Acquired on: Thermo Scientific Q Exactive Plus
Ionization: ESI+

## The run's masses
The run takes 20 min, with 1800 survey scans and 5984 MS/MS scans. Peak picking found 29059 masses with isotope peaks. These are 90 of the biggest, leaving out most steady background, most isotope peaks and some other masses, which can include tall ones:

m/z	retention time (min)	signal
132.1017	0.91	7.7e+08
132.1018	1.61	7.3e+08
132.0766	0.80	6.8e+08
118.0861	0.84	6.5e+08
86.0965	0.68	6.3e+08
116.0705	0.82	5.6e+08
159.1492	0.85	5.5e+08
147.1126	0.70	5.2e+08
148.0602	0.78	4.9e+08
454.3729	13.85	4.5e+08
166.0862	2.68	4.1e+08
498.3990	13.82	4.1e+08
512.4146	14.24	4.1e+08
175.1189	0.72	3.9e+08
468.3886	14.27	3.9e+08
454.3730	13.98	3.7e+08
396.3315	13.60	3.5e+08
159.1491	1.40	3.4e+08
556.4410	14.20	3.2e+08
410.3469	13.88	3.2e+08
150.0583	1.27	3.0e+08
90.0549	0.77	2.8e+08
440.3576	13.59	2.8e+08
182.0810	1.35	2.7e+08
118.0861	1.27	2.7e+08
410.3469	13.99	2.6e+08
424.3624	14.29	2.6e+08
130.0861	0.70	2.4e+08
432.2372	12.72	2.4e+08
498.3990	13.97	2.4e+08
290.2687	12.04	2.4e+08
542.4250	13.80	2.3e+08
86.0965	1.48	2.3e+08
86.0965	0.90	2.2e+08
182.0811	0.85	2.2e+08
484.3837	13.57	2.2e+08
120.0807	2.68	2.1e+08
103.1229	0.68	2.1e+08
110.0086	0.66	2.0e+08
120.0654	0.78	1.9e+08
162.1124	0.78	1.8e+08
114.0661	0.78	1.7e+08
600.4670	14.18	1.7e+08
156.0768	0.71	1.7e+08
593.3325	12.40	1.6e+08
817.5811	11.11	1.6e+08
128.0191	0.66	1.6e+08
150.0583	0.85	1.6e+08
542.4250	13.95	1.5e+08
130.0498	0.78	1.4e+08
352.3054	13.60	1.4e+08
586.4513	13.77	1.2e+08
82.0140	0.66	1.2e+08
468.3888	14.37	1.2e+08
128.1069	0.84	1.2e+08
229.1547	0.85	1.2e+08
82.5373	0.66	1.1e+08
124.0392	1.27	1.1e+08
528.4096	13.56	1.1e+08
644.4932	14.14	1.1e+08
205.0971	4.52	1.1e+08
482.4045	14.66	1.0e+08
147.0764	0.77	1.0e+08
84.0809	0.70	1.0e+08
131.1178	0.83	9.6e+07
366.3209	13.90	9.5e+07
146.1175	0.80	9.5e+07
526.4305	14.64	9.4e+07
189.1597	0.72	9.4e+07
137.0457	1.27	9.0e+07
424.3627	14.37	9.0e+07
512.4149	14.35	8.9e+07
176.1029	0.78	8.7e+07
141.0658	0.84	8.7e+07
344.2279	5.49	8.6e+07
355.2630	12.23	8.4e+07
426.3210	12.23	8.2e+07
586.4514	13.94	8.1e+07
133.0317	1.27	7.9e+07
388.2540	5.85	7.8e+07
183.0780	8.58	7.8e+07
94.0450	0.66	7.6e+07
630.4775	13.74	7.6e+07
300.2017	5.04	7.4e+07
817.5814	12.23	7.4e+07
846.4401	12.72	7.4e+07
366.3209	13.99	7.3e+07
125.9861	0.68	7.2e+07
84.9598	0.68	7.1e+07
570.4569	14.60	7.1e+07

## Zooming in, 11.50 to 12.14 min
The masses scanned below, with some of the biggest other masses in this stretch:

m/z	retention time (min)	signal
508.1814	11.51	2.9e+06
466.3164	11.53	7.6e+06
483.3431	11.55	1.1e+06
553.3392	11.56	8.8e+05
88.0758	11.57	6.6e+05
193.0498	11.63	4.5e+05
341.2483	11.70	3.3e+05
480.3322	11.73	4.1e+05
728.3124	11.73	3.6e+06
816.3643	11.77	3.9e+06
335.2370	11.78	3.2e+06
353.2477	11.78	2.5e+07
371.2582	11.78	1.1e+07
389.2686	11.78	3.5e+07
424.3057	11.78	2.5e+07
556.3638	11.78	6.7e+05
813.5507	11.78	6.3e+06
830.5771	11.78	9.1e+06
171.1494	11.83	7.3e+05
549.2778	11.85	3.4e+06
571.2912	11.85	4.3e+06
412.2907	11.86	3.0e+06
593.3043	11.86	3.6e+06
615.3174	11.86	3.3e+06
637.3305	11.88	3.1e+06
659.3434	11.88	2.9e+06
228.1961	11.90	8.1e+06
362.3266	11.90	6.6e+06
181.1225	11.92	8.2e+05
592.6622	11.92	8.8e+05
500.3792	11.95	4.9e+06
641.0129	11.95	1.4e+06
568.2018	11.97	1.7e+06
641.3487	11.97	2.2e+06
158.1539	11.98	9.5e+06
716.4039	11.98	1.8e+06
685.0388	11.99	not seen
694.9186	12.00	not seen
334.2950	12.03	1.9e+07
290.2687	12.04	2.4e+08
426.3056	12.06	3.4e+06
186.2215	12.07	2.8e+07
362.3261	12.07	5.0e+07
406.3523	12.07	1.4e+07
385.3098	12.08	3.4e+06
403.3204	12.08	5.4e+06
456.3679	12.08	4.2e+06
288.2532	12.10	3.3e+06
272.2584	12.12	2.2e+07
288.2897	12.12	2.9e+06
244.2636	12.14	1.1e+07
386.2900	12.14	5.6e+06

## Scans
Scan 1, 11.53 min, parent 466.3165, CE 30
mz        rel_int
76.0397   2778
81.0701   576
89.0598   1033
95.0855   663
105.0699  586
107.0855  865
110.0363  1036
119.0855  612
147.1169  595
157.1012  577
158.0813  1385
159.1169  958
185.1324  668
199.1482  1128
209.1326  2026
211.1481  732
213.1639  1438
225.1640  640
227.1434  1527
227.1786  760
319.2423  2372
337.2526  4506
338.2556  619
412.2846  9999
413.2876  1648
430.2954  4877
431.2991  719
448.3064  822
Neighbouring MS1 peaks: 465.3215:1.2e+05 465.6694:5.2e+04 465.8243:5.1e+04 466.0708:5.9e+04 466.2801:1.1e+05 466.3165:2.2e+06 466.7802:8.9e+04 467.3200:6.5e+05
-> [M+H]+ of glycocholic acid (C26H43NO6); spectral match. CC(CCC(=O)NCC(=O)O)C1CCC2C3C(O)CC4CC(O)CCC4(C)C3CC(O)C12C.
Fragment ions:
  76.0397 C2H6NO2+
  81.0701 C6H9+
  95.0855 C7H11+
  105.0699 C8H9+
  107.0855 C8H11+
  119.0855 C9H11+
  147.1169 C11H15+
  157.1012 C12H13+
  158.0813 C7H12NO3+ (piece *C(C)CCC(=O)NCC(=O)O)
  159.1169 C12H15+
  185.1324 C14H17+
  199.1482 C15H19+
  209.1326 C16H17+
  211.1481 C16H19+
  213.1639 C16H21+
  225.1640 C17H21+
  227.1434 C16H19O+
  227.1786 C17H23+
  319.2423 C24H31+
  337.2526 C24H33O+
  412.2846 C26H38NO3+ (3 H2O lost)
  430.2954 C26H40NO4+ (2 H2O lost)
  448.3064 C26H42NO5+ (H2O lost)

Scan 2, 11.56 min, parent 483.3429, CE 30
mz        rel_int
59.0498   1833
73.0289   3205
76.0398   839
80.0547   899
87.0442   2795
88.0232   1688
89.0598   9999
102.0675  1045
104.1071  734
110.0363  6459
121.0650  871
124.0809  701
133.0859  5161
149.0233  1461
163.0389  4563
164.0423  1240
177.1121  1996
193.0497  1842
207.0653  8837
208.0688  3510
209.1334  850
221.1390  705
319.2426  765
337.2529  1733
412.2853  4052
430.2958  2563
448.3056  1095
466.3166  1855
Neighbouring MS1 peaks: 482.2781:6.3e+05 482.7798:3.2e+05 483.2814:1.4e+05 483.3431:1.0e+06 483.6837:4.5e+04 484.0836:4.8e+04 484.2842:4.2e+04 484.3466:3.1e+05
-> Elutes with scan 1, and the two masses fit one molecule, C26H43NO6, as [M+H]+ there and [M+NH4]+ here. [M+NH4]+ of C26H43NO6; a weak lead is glycocholic acid, CC(CCC(=O)NCC(=O)O)C1CCC2C3C(O)CC4CC(O)CCC4(C)C3CC(O)C12C or something close to it. This ion alone may not settle the call. (p = 0.51).
Fragment ions:
  59.0498 C3H7O+
  73.0289 C3H5O2+
  76.0398 C2H6NO2+
  87.0442 C4H7O2+
  104.1071 C5H14NO+
  110.0363 C6H6O2+•
  121.0650 C8H9O+
  149.0233 C8H5O3+
  163.0389 C9H7O3+
  193.0497 C10H9O4+
  207.0653 C11H11O4+
  209.1334 C16H17+
  319.2426 C24H31+
  337.2529 C24H33O+
  412.2853 C26H38NO3+
  430.2958 C26H40NO4+ (2 H2O + NH3 lost)
  448.3056 C26H42NO5+ (H2O + NH3 lost)
  466.3166 C26H44NO6+ (NH3 lost)

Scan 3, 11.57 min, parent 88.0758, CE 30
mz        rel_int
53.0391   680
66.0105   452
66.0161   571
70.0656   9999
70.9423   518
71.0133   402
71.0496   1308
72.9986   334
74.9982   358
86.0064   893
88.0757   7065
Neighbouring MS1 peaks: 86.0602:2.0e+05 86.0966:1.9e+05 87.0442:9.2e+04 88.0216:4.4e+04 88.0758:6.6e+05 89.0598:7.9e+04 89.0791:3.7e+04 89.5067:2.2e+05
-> Likely formula C4H9NO ([M+H]+, ion C4H10NO+). (p = 0.90).
Fragment ions:
  53.0391 C4H5+ (H2O + NH3 lost)
  70.0656 C4H8N+ (H2O lost)
  71.0496 C4H7O+ (NH3 lost)
  88.0757 C4H10NO+ precursor

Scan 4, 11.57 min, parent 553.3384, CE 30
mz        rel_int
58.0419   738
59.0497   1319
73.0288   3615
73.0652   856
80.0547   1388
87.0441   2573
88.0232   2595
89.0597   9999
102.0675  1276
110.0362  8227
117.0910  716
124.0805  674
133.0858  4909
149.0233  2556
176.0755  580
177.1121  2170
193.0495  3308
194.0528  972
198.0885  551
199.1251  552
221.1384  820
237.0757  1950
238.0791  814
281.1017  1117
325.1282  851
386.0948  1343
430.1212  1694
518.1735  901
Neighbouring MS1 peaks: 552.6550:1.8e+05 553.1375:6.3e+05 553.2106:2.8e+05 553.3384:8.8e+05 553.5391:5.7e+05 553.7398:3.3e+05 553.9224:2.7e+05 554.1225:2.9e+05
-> Fragments with one fitting formula: 117.0910 C6H13O2+, 89.0597 C4H9O2+, 87.0441 C4H7O2+, 73.0652 C4H9O+, 73.0288 C3H5O2+, 59.0497 C3H7O+. Often a marker: 89.0597 (polyethylene glycol unit); isomers are possible. The spectrum may be mixed.

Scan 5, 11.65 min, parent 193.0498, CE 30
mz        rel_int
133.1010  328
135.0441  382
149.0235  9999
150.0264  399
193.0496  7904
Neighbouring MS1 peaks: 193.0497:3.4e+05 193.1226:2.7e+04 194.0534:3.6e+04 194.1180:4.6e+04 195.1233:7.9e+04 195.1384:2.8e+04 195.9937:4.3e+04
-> Ion formula C10H9O4+; adduct and structure open. (p = 1.00).
Fragment ions:
  149.0235 C8H5O3+ (C2H4O lost)
  193.0496 C10H9O4+ precursor
Ranked candidates:
  3,6-dioxabicyclo[6.2.2]dodeca-1(10),8,11-triene-2,7-dione, O=C1OCCOC(=O)c2ccc1cc2 as [M+H]+ (0.07)
  4-[(2-hydroxyethoxy)carbonyl]benzoic acid, O=C(O)c1ccc(C(=O)OCCO)cc1 as [M+H-H2O]+ (0.07)
  3,6-dioxabicyclo[6.3.1]dodeca-1(12),8,10-triene-2,7-dione, O=C1OCCOC(=O)c2cccc1c2 as [M+H]+ (0.05)
  other (0.81)

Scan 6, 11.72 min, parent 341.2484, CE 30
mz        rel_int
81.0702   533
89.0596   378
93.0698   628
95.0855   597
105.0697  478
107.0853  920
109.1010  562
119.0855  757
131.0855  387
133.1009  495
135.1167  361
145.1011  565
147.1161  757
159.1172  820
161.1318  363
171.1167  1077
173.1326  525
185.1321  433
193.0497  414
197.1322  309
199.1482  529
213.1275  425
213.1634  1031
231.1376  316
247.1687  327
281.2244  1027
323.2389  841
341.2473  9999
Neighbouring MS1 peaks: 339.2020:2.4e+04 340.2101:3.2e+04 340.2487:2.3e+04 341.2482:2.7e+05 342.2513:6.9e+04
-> Likely formula C23H36O4 ([M+H-2H2O]+, ion C23H33O2+). (p = 0.84).
Fragment ions:
  81.0702 C6H9+
  93.0698 C7H9+
  95.0855 C7H11+
  105.0697 C8H9+
  107.0853 C8H11+
  109.1010 C8H13+
  119.0855 C9H11+
  131.0855 C10H11+
  135.1167 C10H15+
  145.1011 C11H13+ (C12H20O2 lost)
  147.1161 C11H15+ (C12H18O2 lost)
  159.1172 C12H15+ (C11H18O2 lost)
  161.1318 C12H17+ (C11H16O2 lost)
  171.1167 C13H15+ (C10H18O2 lost)
  173.1326 C13H17+ (C10H16O2 lost)
  185.1321 C14H17+ (C9H16O2 lost)
  197.1322 C15H17+ (C8H16O2 lost)
  199.1482 C15H19+ (C8H14O2 lost)
  213.1275 C15H17O+ (C8H16O lost)
  213.1634 C16H21+ (C7H12O2 lost)
  231.1376 C15H19O2+ (C8H14 lost)
  247.1687 C16H23O2+ (C7H10 lost)
  341.2473 C23H33O2+ precursor
Ranked candidates for C23H36O4 [M+H-2H2O]+:
  CC(CC(=O)O)C1CCC2C3C=CC4CC(O)CCC4(C)C3CC(O)C12C (0.08)
  CC(CC(=O)O)C1C=CC2C3C(O)CC4CC(O)CCC4(C)C3CCC12C (in silico) (0.03)
  other (0.89)

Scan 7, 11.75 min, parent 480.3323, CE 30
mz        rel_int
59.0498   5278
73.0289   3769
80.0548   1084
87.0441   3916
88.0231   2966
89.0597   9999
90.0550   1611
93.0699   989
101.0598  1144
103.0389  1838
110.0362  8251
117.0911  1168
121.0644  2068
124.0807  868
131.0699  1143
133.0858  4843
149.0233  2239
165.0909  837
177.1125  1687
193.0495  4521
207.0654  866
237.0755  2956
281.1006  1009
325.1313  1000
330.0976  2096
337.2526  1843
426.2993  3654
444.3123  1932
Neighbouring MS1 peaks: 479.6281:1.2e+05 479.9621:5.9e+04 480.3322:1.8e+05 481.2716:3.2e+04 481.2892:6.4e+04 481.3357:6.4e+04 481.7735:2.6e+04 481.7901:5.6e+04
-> Best ion formula, uncertain: C27H46NO6+. (p = 0.53) The spectrum may be mixed.
Fragment ions:
  59.0498 C3H7O+
  73.0289 C3H5O2+
  87.0441 C4H7O2+
  90.0550 C3H8NO2+
  93.0699 C7H9+
  101.0598 C5H9O2+
  103.0389 C4H7O3+
  110.0362 C6H6O2+•
  117.0911 C6H13O2+
  121.0644 C8H9O+
  131.0699 C6H11O3+
  149.0233 C8H5O3+
  165.0909 C10H13O2+
  193.0495 C10H9O4+
  207.0654 C11H11O4+
  237.0755 C12H13O5+
  337.2526 C24H33O+
  426.2993 C27H40NO3+ (3 H2O lost)
  444.3123 C27H42NO4+ (2 H2O lost)
Ranked candidates for C27H45NO6 [M+H]+:
  CC(CCC(=O)NCCC(=O)O)C1CCC2C3C(O)CC4CC(O)CCC4(C)C3CC(O)C12C (0.04)
  CC(CCNC(=O)CCC(=O)O)C1CCC2C3C(O)C(O)C4CC(O)CCC4(C)C3CCC12C (0.04)
  Cholylsarcosine, CC(CCC(=O)N(C)CC(=O)O)C1CCC2C3C(O)CC4CC(O)CCC4(C)C3CC(O)C12C (0.03)
  other (0.89)

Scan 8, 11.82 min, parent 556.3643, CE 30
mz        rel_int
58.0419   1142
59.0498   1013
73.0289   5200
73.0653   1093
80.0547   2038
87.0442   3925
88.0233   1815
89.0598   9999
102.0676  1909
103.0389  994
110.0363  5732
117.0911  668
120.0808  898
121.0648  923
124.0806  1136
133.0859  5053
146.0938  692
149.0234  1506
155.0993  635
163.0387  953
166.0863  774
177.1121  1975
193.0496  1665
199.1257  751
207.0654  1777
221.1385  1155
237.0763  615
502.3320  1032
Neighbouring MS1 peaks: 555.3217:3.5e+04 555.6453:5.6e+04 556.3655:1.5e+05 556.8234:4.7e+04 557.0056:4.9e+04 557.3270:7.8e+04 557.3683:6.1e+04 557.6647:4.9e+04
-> Fragments with one fitting formula: 121.0648 C8H9O+, 120.0808 C8H10N+, 117.0911 C6H13O2+, 103.0389 C4H7O3+, 89.0598 C4H9O2+, 87.0442 C4H7O2+, 73.0653 C4H9O+, 73.0289 C3H5O2+, 59.0498 C3H7O+. Often a marker: 89.0598 (polyethylene glycol unit); isomers are possible. The spectrum may be mixed.

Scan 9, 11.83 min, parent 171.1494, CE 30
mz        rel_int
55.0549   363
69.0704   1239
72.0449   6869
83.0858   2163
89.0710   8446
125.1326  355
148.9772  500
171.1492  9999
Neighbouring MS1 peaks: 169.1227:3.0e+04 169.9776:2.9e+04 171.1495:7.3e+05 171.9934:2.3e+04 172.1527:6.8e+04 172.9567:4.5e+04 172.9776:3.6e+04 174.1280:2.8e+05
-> Likely formula C9H18N2O ([M+H]+, ion C9H19N2O+). (p = 0.89).
Fragment ions:
  55.0549 C4H7+ (C5H12N2O lost)
  69.0704 C5H9+ (C4H10N2O lost)
  72.0449 C3H6NO+ (C6H13N lost)
  83.0858 C6H11+ (C3H8N2O lost)
  89.0710 C3H9N2O+ (C6H10 lost)
  171.1492 C9H19N2O+ precursor
Ranked candidates for C9H18N2O [M+H]+:
  3-Cyclohexyl-1,1-dimethylurea, CN(C)C(=O)NC1CCCCC1 (0.28)
  other (0.72)

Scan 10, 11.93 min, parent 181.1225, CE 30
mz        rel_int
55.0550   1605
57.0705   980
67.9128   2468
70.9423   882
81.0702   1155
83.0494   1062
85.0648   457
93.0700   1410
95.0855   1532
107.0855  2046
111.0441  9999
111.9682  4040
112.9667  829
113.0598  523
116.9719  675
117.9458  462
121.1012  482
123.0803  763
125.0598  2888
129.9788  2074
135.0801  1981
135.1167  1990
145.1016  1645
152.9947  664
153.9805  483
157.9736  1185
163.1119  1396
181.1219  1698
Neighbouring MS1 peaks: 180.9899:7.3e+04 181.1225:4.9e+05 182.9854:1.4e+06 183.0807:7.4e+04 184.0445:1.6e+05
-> Likely formula C11H16O2 ([M+H]+, ion C11H17O2+). (p = 0.81).
Fragment ions:
  55.0550 C4H7+ (C7H10O2 lost)
  57.0705 C4H9+ (C7H8O2 lost)
  81.0702 C6H9+ (C5H8O2 lost)
  83.0494 C5H7O+ (C6H10O lost)
  85.0648 C5H9O+ (C6H8O lost)
  93.0700 C7H9+ (C4H8O2 lost)
  95.0855 C7H11+ (C4H6O2 lost)
  107.0855 C8H11+ (C3H6O2 lost)
  111.0441 C6H7O2+ (C5H10 lost)
  113.0598 C6H9O2+ (C5H8 lost)
  121.1012 C9H13+ (C2H4O2 lost)
  123.0803 C8H11O+ (C3H6O lost)
  125.0598 C7H9O2+ (C4H8 lost)
  135.0801 C9H11O+ (C2H6O lost)
  135.1167 C10H15+ (CH2O2 lost)
  145.1016 C11H13+ (2 H2O lost)
  163.1119 C11H15O+ (H2O lost)
  181.1219 C11H17O2+ precursor

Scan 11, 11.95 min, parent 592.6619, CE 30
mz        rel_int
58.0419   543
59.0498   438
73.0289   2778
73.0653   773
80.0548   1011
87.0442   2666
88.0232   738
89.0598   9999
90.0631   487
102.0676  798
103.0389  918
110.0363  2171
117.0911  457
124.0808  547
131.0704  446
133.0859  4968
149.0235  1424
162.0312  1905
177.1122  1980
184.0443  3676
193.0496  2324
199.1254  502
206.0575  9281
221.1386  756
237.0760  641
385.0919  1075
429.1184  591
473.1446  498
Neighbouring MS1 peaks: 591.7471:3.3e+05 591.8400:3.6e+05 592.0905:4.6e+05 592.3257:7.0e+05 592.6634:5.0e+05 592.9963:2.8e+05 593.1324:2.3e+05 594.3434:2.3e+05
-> Fragments with one fitting formula: 103.0389 C4H7O3+, 89.0598 C4H9O2+, 87.0442 C4H7O2+, 73.0653 C4H9O+, 73.0289 C3H5O2+. Often a marker: 89.0598 (polyethylene glycol unit); isomers are possible. The spectrum may be mixed.

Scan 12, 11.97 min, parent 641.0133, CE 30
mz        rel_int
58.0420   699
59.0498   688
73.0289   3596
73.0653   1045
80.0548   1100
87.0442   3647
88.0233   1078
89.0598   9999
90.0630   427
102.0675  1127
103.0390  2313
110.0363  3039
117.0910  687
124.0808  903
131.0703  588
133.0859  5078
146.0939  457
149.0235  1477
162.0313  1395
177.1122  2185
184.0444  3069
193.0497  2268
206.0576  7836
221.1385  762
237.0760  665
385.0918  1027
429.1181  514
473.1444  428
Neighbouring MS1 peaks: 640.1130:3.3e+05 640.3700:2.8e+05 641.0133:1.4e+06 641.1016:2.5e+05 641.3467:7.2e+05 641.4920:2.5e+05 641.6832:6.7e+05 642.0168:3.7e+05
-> Fragments with one fitting formula: 131.0703 C6H11O3+, 117.0910 C6H13O2+, 103.0390 C4H7O3+, 89.0598 C4H9O2+, 87.0442 C4H7O2+, 73.0653 C4H9O+, 73.0289 C3H5O2+, 59.0498 C3H7O+. Often a marker: 89.0598 (polyethylene glycol unit); isomers are possible. The spectrum may be mixed.

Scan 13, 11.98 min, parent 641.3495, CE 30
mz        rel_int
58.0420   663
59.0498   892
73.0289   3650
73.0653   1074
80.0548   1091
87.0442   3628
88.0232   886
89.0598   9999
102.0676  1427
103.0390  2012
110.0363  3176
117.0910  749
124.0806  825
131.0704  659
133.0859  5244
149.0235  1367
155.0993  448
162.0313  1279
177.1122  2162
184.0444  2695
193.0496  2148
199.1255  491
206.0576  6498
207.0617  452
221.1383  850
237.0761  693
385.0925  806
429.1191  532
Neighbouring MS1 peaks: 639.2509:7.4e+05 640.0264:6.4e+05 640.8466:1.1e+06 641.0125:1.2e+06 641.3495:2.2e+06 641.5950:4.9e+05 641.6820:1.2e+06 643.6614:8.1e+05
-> Best ion formula, uncertain: C29H49N6O10+. The call may need more than this one scan. (p = 0.53) The spectrum may be mixed.
Fragment ions:
  59.0498 C3H7O+
  73.0289 C3H5O2+
  73.0653 C4H9O+
  87.0442 C4H7O2+
  89.0598 C4H9O2+
  103.0390 C4H7O3+
  110.0363 C6H6O2+•
  117.0910 C6H13O2+
  131.0704 C6H11O3+
  149.0235 C8H5O3+
  162.0313 C9H6O3+•
  177.1122 C8H17O4+
  184.0444 C4H10NO7+
  193.0496 C10H9O4+
  206.0576 C11H10O4+•
  221.1383 C10H21O5+

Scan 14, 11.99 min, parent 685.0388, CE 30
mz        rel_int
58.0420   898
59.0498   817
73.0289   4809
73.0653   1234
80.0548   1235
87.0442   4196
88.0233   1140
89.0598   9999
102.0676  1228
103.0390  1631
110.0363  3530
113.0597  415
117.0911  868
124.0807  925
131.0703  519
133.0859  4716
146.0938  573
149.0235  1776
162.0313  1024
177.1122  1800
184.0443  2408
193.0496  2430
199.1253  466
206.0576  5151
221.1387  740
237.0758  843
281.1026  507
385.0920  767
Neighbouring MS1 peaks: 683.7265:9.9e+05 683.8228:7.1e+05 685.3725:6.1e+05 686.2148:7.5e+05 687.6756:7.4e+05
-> Fragments with one fitting formula: 131.0703 C6H11O3+, 117.0911 C6H13O2+, 103.0390 C4H7O3+, 89.0598 C4H9O2+, 87.0442 C4H7O2+, 73.0653 C4H9O+, 73.0289 C3H5O2+, 59.0498 C3H7O+. Often a marker: 89.0598 (polyethylene glycol unit); isomers are possible.

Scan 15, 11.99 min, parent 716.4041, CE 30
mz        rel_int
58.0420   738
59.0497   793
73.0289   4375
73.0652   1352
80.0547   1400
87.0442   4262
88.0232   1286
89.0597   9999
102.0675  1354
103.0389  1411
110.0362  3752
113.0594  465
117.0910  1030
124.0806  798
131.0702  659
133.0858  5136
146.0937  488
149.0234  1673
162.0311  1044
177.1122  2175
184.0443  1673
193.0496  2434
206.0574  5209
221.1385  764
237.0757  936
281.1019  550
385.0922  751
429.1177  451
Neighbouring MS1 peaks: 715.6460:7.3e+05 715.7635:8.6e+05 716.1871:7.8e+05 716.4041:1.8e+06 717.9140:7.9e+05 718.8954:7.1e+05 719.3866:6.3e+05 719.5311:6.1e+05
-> Fragments with one fitting formula: 131.0702 C6H11O3+, 117.0910 C6H13O2+, 103.0389 C4H7O3+, 89.0597 C4H9O2+, 87.0442 C4H7O2+, 73.0652 C4H9O+, 73.0289 C3H5O2+, 59.0497 C3H7O+. Often a marker: 89.0597 (polyethylene glycol unit); isomers are possible.

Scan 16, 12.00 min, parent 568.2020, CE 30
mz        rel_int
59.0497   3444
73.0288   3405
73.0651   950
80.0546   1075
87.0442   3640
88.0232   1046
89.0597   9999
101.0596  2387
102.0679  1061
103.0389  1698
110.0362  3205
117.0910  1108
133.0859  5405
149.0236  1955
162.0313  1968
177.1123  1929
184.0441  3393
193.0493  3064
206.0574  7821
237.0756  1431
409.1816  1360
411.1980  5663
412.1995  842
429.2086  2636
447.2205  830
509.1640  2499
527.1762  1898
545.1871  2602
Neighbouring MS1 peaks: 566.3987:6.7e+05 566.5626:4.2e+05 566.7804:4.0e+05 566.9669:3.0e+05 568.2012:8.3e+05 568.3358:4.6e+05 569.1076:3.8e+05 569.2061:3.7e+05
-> Best ion formula, uncertain: C26H34NO13+. (p = 0.70).
Fragment ions:
  59.0497 C3H7O+
  73.0288 C3H5O2+
  73.0651 C4H9O+
  87.0442 C4H7O2+
  89.0597 C4H9O2+
  101.0596 C5H9O2+
  103.0389 C4H7O3+
  110.0362 C6H6O2+•
  117.0910 C6H13O2+
  149.0236 C8H5O3+
  162.0313 C9H6O3+•
  177.1123 C8H17O4+
  193.0493 C10H9O4+
  206.0574 C11H10O4+•
  237.0756 C12H13O5+
  509.1640 C24H29O12+ (C2H5NO lost)
  527.1762 C24H31O13+ (C2H3N lost)

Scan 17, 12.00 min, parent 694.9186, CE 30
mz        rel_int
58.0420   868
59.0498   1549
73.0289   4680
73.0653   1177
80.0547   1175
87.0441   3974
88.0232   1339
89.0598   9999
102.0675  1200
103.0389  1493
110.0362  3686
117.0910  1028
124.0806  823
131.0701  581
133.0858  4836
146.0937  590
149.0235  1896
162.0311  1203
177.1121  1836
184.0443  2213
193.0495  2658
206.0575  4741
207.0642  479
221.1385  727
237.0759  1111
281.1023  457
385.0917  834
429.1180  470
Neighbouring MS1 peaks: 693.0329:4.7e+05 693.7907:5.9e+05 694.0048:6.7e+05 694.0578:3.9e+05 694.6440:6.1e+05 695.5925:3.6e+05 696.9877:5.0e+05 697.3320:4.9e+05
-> Fragments with one fitting formula: 131.0701 C6H11O3+, 117.0910 C6H13O2+, 103.0389 C4H7O3+, 89.0598 C4H9O2+, 87.0441 C4H7O2+, 73.0653 C4H9O+, 73.0289 C3H5O2+, 59.0498 C3H7O+. Often a marker: 89.0598 (polyethylene glycol unit); isomers are possible.

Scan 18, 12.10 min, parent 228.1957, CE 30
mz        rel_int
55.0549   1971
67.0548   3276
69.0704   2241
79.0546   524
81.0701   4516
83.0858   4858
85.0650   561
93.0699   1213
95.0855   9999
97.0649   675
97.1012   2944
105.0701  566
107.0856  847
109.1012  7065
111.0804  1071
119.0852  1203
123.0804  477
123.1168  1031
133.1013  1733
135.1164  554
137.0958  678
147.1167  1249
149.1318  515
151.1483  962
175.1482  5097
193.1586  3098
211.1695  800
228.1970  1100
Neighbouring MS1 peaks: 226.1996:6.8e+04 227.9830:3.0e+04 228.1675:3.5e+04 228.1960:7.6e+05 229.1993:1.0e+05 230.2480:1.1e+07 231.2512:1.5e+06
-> Ion formula C13H26NO2+; adduct and structure open. (p = 1.00).
Fragment ions:
  55.0549 C4H7+ (C9H19NO2 lost)
  67.0548 C5H7+ (C8H19NO2 lost)
  69.0704 C5H9+ (C8H17NO2 lost)
  79.0546 C6H7+
  81.0701 C6H9+ (C7H17NO2 lost)
  83.0858 C6H11+ (C7H15NO2 lost)
  85.0650 C5H9O+ (C8H17NO lost)
  93.0699 C7H9+
  95.0855 C7H11+ (C6H15NO2 lost)
  97.0649 C6H9O+ (C7H17NO lost)
  97.1012 C7H13+ (C6H13NO2 lost)
  105.0701 C8H9+
  107.0856 C8H11+
  109.1012 C8H13+ (C5H13NO2 lost)
  111.0804 C7H11O+ (C6H15NO lost)
  119.0852 C9H11+
  123.0804 C8H11O+
  123.1168 C9H15+ (C4H11NO2 lost)
  135.1164 C10H15+
  147.1167 C11H15+
  149.1318 C11H17+
  151.1483 C11H19+ (C2H7NO2 lost)
  175.1482 C13H19+ (2 H2O + NH3 lost)
  193.1586 C13H21O+ (H2O + NH3 lost)
  211.1695 C13H23O2+ (NH3 lost)
  228.1970 C13H26NO2+ precursor

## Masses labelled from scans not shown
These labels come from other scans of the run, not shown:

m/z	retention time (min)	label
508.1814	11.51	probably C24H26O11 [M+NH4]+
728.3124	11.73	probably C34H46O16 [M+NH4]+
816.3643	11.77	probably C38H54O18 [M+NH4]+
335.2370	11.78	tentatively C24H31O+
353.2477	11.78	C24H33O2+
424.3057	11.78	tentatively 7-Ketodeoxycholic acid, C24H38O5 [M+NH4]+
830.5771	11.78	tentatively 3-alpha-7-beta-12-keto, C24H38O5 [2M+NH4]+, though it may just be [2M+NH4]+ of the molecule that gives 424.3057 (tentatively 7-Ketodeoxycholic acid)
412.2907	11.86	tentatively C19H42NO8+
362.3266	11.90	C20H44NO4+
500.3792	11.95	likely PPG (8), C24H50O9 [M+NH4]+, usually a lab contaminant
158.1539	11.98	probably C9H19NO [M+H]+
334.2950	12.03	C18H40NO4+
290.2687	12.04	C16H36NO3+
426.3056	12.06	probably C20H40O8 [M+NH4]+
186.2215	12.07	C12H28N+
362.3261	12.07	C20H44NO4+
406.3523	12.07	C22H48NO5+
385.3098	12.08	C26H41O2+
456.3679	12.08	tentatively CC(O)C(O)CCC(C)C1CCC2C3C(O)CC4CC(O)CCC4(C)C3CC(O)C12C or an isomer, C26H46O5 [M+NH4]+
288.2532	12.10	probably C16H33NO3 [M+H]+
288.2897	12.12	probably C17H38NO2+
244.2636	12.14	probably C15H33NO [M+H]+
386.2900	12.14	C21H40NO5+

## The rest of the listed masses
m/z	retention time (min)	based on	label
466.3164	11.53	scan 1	putatively glycocholic acid, C26H43NO6 [M+H]+
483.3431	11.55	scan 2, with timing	probably [M+NH4]+ of the molecule that gives 466.3164 (putatively glycocholic acid)
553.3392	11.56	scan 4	unlabelled
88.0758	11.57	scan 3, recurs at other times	probably C4H9NO [M+H]+ (perhaps background, or a peak's tail)
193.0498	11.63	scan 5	C10H9O4+
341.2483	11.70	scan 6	probably C23H36O4 [M+H-2H2O]+
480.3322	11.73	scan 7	tentatively C27H46NO6+ (the spectrum may be mixed)
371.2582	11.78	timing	probably [M+H-2H2O]+ of the molecule that gives 424.3057 (tentatively 7-Ketodeoxycholic acid)
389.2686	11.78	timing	probably [M+H-H2O]+ of the molecule that gives 424.3057 (tentatively 7-Ketodeoxycholic acid)
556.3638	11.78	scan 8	unlabelled
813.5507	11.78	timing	probably [2M+H]+ of the molecule that gives 424.3057 (tentatively 7-Ketodeoxycholic acid)
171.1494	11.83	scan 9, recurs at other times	probably C9H18N2O [M+H]+ (perhaps background, or a peak's tail)
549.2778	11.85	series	probably an ethoxylated polymer, one of a series 44.026 Da apart in neutral mass
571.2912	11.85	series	probably an ethoxylated polymer, one of a series 44.026 Da apart in neutral mass
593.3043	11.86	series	probably an ethoxylated polymer, one of a series 44.026 Da apart in neutral mass
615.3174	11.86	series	probably an ethoxylated polymer, one of a series 44.026 Da apart in neutral mass
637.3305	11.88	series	probably an ethoxylated polymer, one of a series 44.026 Da apart in neutral mass
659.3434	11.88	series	probably an ethoxylated polymer, one of a series 44.026 Da apart in neutral mass
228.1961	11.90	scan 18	C13H26NO2+
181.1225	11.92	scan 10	probably C11H16O2 [M+H]+
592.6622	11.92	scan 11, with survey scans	probably an isotope peak of 592.3257
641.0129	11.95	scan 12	unlabelled
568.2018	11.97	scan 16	tentatively C26H34NO13+
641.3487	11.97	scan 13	tentatively C29H49N6O10+ (the spectrum may be mixed)
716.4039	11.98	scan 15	unlabelled
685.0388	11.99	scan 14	unlabelled
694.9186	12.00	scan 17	unlabelled
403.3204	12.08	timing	probably [M+H-2H2O]+ of the molecule that gives 456.3679 (C26H46O5)
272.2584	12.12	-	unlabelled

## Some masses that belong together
- At 11.53 min, 2 masses probably come from one molecule, putatively glycocholic acid (C26H43NO6): 466.3164 [M+H]+ and 483.3431 [M+NH4]+.
- At 11.78 min, 4 masses probably come from one molecule, tentatively 7-Ketodeoxycholic acid (C24H38O5): 424.3057 [M+NH4]+, 389.2686 [M+H-H2O]+, 371.2582 [M+H-2H2O]+ and 813.5507 [2M+H]+.
- At 12.08 min, 2 masses probably come from one molecule, tentatively CC(O)C(O)CCC(C)C1CCC2C3C(O)CC4CC(O)CCC4(C)C3CC(O)C12C or an isomer (C26H46O5): 456.3679 [M+NH4]+ and 403.3204 [M+H-2H2O]+.